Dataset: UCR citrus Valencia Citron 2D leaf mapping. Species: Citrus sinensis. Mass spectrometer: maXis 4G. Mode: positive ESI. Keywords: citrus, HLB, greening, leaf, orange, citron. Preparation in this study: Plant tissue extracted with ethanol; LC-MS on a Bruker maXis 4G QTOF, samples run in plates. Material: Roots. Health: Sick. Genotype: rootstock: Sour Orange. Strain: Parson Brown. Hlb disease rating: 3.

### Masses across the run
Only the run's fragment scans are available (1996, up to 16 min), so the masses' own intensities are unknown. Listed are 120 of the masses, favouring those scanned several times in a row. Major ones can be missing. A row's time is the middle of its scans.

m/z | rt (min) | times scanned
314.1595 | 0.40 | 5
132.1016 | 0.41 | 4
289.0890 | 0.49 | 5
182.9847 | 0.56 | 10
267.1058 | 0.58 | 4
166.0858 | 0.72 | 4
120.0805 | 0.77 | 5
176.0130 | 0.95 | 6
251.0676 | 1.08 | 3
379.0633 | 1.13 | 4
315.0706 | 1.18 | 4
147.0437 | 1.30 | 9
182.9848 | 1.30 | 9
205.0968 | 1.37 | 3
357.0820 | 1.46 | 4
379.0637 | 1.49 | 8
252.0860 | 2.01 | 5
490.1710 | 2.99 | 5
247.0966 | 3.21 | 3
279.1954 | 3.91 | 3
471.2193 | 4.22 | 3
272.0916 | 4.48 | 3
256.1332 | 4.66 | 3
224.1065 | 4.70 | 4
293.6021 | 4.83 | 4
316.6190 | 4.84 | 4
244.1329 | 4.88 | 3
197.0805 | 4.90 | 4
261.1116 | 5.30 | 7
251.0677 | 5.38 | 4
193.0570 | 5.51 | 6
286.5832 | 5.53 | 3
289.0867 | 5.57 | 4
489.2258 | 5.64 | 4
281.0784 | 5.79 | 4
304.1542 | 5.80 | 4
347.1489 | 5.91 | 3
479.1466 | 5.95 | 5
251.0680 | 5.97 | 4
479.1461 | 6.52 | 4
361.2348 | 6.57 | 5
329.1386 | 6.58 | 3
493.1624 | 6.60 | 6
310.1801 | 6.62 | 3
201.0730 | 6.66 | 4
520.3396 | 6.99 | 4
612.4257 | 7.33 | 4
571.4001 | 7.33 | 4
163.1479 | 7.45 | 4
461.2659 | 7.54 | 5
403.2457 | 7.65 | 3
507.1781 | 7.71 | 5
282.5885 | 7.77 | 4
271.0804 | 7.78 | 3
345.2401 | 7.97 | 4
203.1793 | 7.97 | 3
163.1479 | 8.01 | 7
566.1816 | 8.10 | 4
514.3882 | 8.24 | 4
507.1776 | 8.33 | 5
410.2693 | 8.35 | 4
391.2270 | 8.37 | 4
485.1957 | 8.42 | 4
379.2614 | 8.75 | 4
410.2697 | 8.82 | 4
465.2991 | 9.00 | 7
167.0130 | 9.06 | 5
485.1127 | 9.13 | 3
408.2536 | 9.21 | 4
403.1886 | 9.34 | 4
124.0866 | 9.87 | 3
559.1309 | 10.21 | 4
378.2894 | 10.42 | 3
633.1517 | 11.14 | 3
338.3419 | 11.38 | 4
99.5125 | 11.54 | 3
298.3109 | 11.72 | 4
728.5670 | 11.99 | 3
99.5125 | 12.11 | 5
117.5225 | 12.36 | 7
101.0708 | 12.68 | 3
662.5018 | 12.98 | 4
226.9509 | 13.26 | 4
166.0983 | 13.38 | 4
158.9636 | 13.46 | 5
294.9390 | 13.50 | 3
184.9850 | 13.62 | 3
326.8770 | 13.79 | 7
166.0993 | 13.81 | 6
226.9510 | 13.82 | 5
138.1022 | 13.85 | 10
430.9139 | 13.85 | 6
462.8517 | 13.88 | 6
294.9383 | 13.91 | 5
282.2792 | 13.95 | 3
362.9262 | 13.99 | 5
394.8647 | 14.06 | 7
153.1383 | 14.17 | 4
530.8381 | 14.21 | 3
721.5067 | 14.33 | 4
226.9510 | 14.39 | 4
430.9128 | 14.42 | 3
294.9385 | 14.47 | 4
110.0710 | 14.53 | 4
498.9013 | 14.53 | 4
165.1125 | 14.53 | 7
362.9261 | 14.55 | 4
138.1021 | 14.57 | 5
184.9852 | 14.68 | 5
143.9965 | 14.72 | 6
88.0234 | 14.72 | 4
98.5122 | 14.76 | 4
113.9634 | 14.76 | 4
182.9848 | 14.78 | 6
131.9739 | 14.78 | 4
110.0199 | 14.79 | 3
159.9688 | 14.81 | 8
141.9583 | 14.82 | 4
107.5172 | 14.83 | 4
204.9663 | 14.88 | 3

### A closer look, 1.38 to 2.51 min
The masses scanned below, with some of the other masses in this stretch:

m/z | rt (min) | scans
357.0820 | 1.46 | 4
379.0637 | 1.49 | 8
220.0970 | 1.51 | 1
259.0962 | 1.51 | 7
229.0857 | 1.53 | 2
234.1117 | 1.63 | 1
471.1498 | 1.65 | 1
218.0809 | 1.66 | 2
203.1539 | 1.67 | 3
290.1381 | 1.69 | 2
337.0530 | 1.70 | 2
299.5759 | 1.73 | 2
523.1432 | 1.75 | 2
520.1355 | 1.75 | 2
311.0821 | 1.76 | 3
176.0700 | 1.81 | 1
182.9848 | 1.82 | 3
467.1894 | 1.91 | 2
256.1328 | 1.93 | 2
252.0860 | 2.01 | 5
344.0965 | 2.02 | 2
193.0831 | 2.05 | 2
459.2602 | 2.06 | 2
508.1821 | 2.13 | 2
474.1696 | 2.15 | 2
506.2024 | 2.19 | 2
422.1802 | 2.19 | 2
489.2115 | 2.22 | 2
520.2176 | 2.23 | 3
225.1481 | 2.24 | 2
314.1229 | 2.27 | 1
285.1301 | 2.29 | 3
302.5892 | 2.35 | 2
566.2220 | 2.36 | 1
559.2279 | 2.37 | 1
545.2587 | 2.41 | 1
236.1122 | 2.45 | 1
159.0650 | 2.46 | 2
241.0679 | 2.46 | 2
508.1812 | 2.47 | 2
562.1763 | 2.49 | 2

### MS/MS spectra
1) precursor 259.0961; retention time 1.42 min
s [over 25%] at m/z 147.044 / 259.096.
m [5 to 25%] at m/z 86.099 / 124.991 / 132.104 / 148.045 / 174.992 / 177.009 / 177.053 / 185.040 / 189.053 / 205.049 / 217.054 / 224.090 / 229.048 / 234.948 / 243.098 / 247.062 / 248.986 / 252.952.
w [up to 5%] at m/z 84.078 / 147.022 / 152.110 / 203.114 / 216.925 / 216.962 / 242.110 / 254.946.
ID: Best ion formula, uncertain: C15H15O4+.

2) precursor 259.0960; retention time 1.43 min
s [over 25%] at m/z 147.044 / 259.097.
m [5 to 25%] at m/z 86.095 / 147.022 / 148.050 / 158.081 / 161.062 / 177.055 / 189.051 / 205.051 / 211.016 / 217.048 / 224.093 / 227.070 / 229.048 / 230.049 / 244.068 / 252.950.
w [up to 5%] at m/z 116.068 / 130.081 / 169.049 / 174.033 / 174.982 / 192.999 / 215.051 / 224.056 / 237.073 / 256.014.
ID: Mass differences fit CH4O to 227.070, C3H6 to 217.048.

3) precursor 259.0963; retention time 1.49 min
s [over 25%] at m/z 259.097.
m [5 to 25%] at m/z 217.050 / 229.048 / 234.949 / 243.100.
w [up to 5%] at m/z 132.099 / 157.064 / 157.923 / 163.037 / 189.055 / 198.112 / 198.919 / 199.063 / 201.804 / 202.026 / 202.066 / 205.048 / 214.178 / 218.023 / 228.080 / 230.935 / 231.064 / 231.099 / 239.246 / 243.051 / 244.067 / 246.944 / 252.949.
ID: Best ion formula, uncertain: C15H15O4+.

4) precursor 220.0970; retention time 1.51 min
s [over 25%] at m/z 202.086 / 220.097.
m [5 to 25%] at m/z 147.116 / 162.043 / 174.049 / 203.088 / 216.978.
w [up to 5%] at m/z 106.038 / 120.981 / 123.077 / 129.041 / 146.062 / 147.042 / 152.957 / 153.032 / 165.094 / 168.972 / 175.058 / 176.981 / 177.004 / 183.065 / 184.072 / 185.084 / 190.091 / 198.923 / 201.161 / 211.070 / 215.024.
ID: Best ion formula, uncertain: C12H14NO3+. Confidence 0.83.
Peaks:
  202.086 C12H12NO2+ loss of H2O
  220.097 precursor

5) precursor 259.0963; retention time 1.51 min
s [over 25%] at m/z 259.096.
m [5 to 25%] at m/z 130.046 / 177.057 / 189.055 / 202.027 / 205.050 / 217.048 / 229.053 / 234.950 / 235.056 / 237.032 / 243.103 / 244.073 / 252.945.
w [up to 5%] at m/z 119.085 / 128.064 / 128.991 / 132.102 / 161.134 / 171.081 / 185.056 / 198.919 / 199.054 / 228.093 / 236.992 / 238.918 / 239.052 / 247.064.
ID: Likely formula C15H14O4 ([M+H]+, ion C15H15O4+).

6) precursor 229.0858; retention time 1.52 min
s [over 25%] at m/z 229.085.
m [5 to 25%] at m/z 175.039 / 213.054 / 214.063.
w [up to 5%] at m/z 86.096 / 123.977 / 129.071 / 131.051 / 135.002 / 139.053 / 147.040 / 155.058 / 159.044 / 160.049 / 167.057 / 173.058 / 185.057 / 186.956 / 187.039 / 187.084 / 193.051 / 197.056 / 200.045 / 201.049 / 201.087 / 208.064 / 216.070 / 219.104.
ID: Mass differences fit C3H6 to 187.039. By mass alone: 86.096 C5H12N+.

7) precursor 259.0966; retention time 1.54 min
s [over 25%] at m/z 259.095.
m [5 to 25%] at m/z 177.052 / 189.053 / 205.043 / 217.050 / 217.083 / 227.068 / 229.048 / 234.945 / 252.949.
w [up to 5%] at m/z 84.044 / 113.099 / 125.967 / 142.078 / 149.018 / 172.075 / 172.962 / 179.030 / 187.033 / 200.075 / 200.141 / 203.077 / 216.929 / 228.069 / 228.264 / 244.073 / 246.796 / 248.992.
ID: The ion is C15H15O4+.

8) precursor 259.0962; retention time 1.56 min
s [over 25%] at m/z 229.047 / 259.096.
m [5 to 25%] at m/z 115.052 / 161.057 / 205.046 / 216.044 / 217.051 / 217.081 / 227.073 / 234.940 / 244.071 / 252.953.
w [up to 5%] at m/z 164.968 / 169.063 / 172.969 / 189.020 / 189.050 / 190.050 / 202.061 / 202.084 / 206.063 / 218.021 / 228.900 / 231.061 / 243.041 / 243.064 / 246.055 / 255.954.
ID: The ion is C15H15O4+.

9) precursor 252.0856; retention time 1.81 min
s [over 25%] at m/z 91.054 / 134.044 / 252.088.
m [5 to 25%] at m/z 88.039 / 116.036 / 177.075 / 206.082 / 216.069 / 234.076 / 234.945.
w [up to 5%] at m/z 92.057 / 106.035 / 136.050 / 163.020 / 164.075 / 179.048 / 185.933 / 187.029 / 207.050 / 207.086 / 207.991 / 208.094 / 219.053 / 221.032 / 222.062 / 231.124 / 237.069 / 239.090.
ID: Tentative: Phenylacetylaspartic acid (C12H13NO5, [M+H]+), c1ccccc1CC(=O)NC(CC(=O)O)C(=O)O, or a close isomer.
Peaks:
  88.039 C3H6NO2+
  91.054 C7H7+
  134.044 C4H8NO4+
  206.082 C11H12NO3+ loss of CH2O2
  234.076 C12H12NO4+ loss of H2O
  252.088 precursor

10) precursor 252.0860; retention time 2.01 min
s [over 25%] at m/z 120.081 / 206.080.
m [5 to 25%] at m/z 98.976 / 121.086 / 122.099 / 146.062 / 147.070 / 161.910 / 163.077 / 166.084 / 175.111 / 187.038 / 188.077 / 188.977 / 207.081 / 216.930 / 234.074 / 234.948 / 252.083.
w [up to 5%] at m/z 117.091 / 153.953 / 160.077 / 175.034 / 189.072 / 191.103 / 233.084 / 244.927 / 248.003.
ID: Likely formula C12H13NO5 ([M+H]+, ion C12H14NO5+). Confidence 0.91.
Candidates for C12H13NO5 [M+H]+, with the chance of each:
  n-carboxyacetyl-d-phenylalanine, O=C(O)CC(=O)NC(Cc1ccccc1)C(=O)O 0.13
  something else 0.87
Peaks:
  120.081 C8H10N+
  160.077 C10H10NO+ loss of C2H4O4
  163.077 C10H11O2+ loss of C2H3NO3
  187.038 C11H7O3+
  206.080 C11H12NO3+ loss of CH2O2
  234.074 C12H12NO4+ loss of H2O

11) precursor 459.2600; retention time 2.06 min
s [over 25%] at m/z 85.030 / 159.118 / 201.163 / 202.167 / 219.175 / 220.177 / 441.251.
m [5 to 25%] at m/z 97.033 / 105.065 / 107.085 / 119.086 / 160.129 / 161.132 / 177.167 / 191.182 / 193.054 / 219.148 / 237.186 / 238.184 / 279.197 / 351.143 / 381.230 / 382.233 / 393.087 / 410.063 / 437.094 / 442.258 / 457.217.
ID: Best ion formula, uncertain: C23H39O9+. Confidence 0.84.
Peaks:
  85.030 C4H5O2+
  107.085 C8H11+
  119.086 C9H11+
  159.118 C12H15+
  161.132 C12H17+
  201.163 C15H21+
  219.175 C15H23O+
  237.186 C15H25O2+
  279.197 C17H27O3+
  381.230 C21H33O6+ loss of C2H6O3
  441.251 C23H37O8+ loss of H2O

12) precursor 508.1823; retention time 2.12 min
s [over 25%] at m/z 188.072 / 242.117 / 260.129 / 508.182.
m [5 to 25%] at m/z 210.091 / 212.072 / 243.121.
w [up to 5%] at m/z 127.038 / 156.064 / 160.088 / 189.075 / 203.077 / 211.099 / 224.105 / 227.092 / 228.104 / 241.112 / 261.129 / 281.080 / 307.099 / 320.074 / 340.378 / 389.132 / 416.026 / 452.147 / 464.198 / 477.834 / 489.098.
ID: The ion is C24H30NO11+. Confidence 0.92. Class: Quinolines and derivatives.
Peaks:
  188.072 C11H10NO2+
  210.091 C14H12NO+
  212.072 C13H10NO2+
  227.092 C11H15O5+
  242.117 C15H16NO2+
  260.129 C15H18NO3+
  508.182 precursor

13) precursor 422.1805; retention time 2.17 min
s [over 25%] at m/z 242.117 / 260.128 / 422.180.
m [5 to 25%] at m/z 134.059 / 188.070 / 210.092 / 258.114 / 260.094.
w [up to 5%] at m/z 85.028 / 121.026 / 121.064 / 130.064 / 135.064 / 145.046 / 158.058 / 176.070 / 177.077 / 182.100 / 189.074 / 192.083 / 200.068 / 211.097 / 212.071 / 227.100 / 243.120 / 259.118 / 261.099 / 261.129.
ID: Likely formula C21H27NO8 ([M+H]+, ion C21H28NO8+). Confidence 0.93.
Peaks:
  121.064 C8H9O+
  130.064 C9H8N+
  134.059 C8H8NO+
  158.058 C10H8NO+
  176.070 C10H10NO2+
  188.070 C11H10NO2+
  210.092 C14H12NO+
  212.071 C13H10NO2+
  242.117 C15H16NO2+
  258.114 C15H16NO3+
  260.128 C15H18NO3+
  422.180 precursor

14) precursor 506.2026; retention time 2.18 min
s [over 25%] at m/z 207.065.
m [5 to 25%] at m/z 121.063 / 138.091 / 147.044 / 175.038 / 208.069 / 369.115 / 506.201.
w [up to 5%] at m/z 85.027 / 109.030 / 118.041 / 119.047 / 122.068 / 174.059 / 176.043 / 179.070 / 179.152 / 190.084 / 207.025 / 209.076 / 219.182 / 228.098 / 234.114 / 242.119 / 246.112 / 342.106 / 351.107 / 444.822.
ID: Likely formula C25H31NO10 ([M+H]+, ion C25H32NO10+). Confidence 0.97.
Candidates for C25H31NO10 [M+H]+, with the chance of each:
  COc1cc(C=CC(=O)OCC2OC(Oc3ccc(CCN)cc3)C(O)C(O)C2O)cc(OC)c1O (in silico) 0.19
  something else 0.81
Peaks:
  121.063 C8H9O+
  138.091 C8H12NO+
  147.044 C9H7O2+
  175.038 C10H7O3+
  207.065 C11H11O4+
  369.115 C17H21O9+
  506.201 precursor

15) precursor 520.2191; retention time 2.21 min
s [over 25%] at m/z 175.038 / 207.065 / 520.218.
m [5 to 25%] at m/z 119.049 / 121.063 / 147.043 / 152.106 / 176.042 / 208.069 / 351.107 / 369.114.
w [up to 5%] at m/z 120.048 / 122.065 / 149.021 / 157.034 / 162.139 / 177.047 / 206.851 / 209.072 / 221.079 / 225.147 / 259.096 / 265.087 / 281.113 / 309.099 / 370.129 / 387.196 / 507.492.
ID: Likely formula C26H33NO10 ([M+H]+, ion C26H34NO10+). Confidence 0.97. Class: Cinnamic acids and derivatives.
Candidates for C26H33NO10 [M+H]+, with the chance of each:
  CNCCc1ccc(OC2OC(COC(=O)C=Cc3cc(OC)c(O)c(OC)c3)C(O)C(O)C2O)cc1 (in silico) 0.21
  something else 0.79
Peaks:
  119.049 C8H7O+
  121.063 C8H9O+
  147.043 C9H7O2+
  152.106 C9H14NO+
  175.038 C10H7O3+
  207.065 C11H11O4+
  351.107 C17H19O8+
  520.218 precursor

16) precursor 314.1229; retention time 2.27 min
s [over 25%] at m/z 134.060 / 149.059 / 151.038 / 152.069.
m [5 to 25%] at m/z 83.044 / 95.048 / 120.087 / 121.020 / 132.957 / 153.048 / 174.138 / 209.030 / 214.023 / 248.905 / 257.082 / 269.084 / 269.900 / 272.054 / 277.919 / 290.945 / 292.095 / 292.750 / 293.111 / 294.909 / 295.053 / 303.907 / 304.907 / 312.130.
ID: Likely formula C14H19NO7 ([M+H]+, ion C14H20NO7+). Confidence 0.81.
Peaks:
  95.048 C6H7O+
  134.060 C8H8NO+
  149.059 C9H9O2+
  151.038 C8H7O3+
  152.069 C8H10NO2+

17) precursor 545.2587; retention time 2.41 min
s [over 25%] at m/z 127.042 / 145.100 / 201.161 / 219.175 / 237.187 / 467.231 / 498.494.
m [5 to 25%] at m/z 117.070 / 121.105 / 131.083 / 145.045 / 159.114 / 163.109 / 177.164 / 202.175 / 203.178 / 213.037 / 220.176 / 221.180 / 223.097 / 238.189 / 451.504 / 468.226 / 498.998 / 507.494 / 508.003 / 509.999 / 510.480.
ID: Best ion formula, uncertain: C26H41O12+. Some main peaks are unassigned, so the spectrum may be mixed.

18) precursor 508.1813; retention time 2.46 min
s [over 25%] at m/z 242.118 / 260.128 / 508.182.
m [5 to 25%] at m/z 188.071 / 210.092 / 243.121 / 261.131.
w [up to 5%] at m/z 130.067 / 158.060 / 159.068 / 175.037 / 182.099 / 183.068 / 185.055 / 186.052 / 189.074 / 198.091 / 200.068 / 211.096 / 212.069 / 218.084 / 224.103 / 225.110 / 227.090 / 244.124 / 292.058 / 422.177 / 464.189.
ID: Likely formula C24H29NO11 ([M+H]+, ion C24H30NO11+). Confidence 0.92.
Peaks:
  188.071 C11H10NO2+
  210.092 C14H12NO+
  212.069 C13H10NO2+
  242.118 C15H16NO2+
  260.128 C15H18NO3+
  464.189 C23H30NO9+ loss of CO2
  508.182 precursor

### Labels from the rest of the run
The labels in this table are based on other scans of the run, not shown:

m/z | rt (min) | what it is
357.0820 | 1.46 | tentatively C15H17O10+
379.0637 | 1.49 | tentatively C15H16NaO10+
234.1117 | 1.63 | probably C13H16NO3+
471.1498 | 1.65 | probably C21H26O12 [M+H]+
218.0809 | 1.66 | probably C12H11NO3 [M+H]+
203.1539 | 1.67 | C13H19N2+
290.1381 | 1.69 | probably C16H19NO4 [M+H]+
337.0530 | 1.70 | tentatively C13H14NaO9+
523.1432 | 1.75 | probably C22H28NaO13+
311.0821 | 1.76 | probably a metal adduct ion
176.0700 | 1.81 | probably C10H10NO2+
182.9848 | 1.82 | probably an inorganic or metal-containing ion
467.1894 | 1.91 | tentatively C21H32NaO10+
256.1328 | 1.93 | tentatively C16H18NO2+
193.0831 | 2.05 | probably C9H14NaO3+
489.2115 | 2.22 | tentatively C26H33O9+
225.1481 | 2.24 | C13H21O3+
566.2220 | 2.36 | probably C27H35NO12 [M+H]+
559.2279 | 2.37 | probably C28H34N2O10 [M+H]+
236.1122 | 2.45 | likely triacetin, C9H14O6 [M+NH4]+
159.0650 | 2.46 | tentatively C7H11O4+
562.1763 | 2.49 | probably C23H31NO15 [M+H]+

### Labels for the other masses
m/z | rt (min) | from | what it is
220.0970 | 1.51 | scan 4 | tentatively C12H14NO3+
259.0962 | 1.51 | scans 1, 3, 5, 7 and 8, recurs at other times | probably C15H14O4 [M+H]+ (perhaps background, or a peak's tail)
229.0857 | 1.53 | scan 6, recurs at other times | unlabelled (perhaps background, or a peak's tail)
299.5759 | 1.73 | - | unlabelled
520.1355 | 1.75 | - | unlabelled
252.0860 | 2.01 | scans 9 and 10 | tentatively Phenylacetylaspartic acid or an isomer, C12H13NO5 [M+H]+
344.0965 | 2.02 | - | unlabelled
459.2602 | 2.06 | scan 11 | tentatively C23H39O9+
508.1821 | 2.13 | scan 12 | C24H30NO11+
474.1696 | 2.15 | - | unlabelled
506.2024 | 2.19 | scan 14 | probably C25H31NO10 [M+H]+
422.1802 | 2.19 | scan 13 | probably C21H27NO8 [M+H]+
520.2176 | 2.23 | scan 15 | probably C26H33NO10 [M+H]+
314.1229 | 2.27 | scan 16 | probably C14H19NO7 [M+H]+
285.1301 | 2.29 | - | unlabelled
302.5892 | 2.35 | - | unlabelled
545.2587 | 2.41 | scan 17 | tentatively C26H41O12+ (the spectrum may be mixed)
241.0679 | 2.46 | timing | probably [M+Na]+ of the molecule that gives 236.1122 (likely triacetin)
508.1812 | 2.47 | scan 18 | probably C24H29NO11 [M+H]+

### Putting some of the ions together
- At 2.45 min, 2 masses probably come from one molecule, likely triacetin (C9H14O6): 236.1122 [M+NH4]+ and 241.0679 [M+Na]+.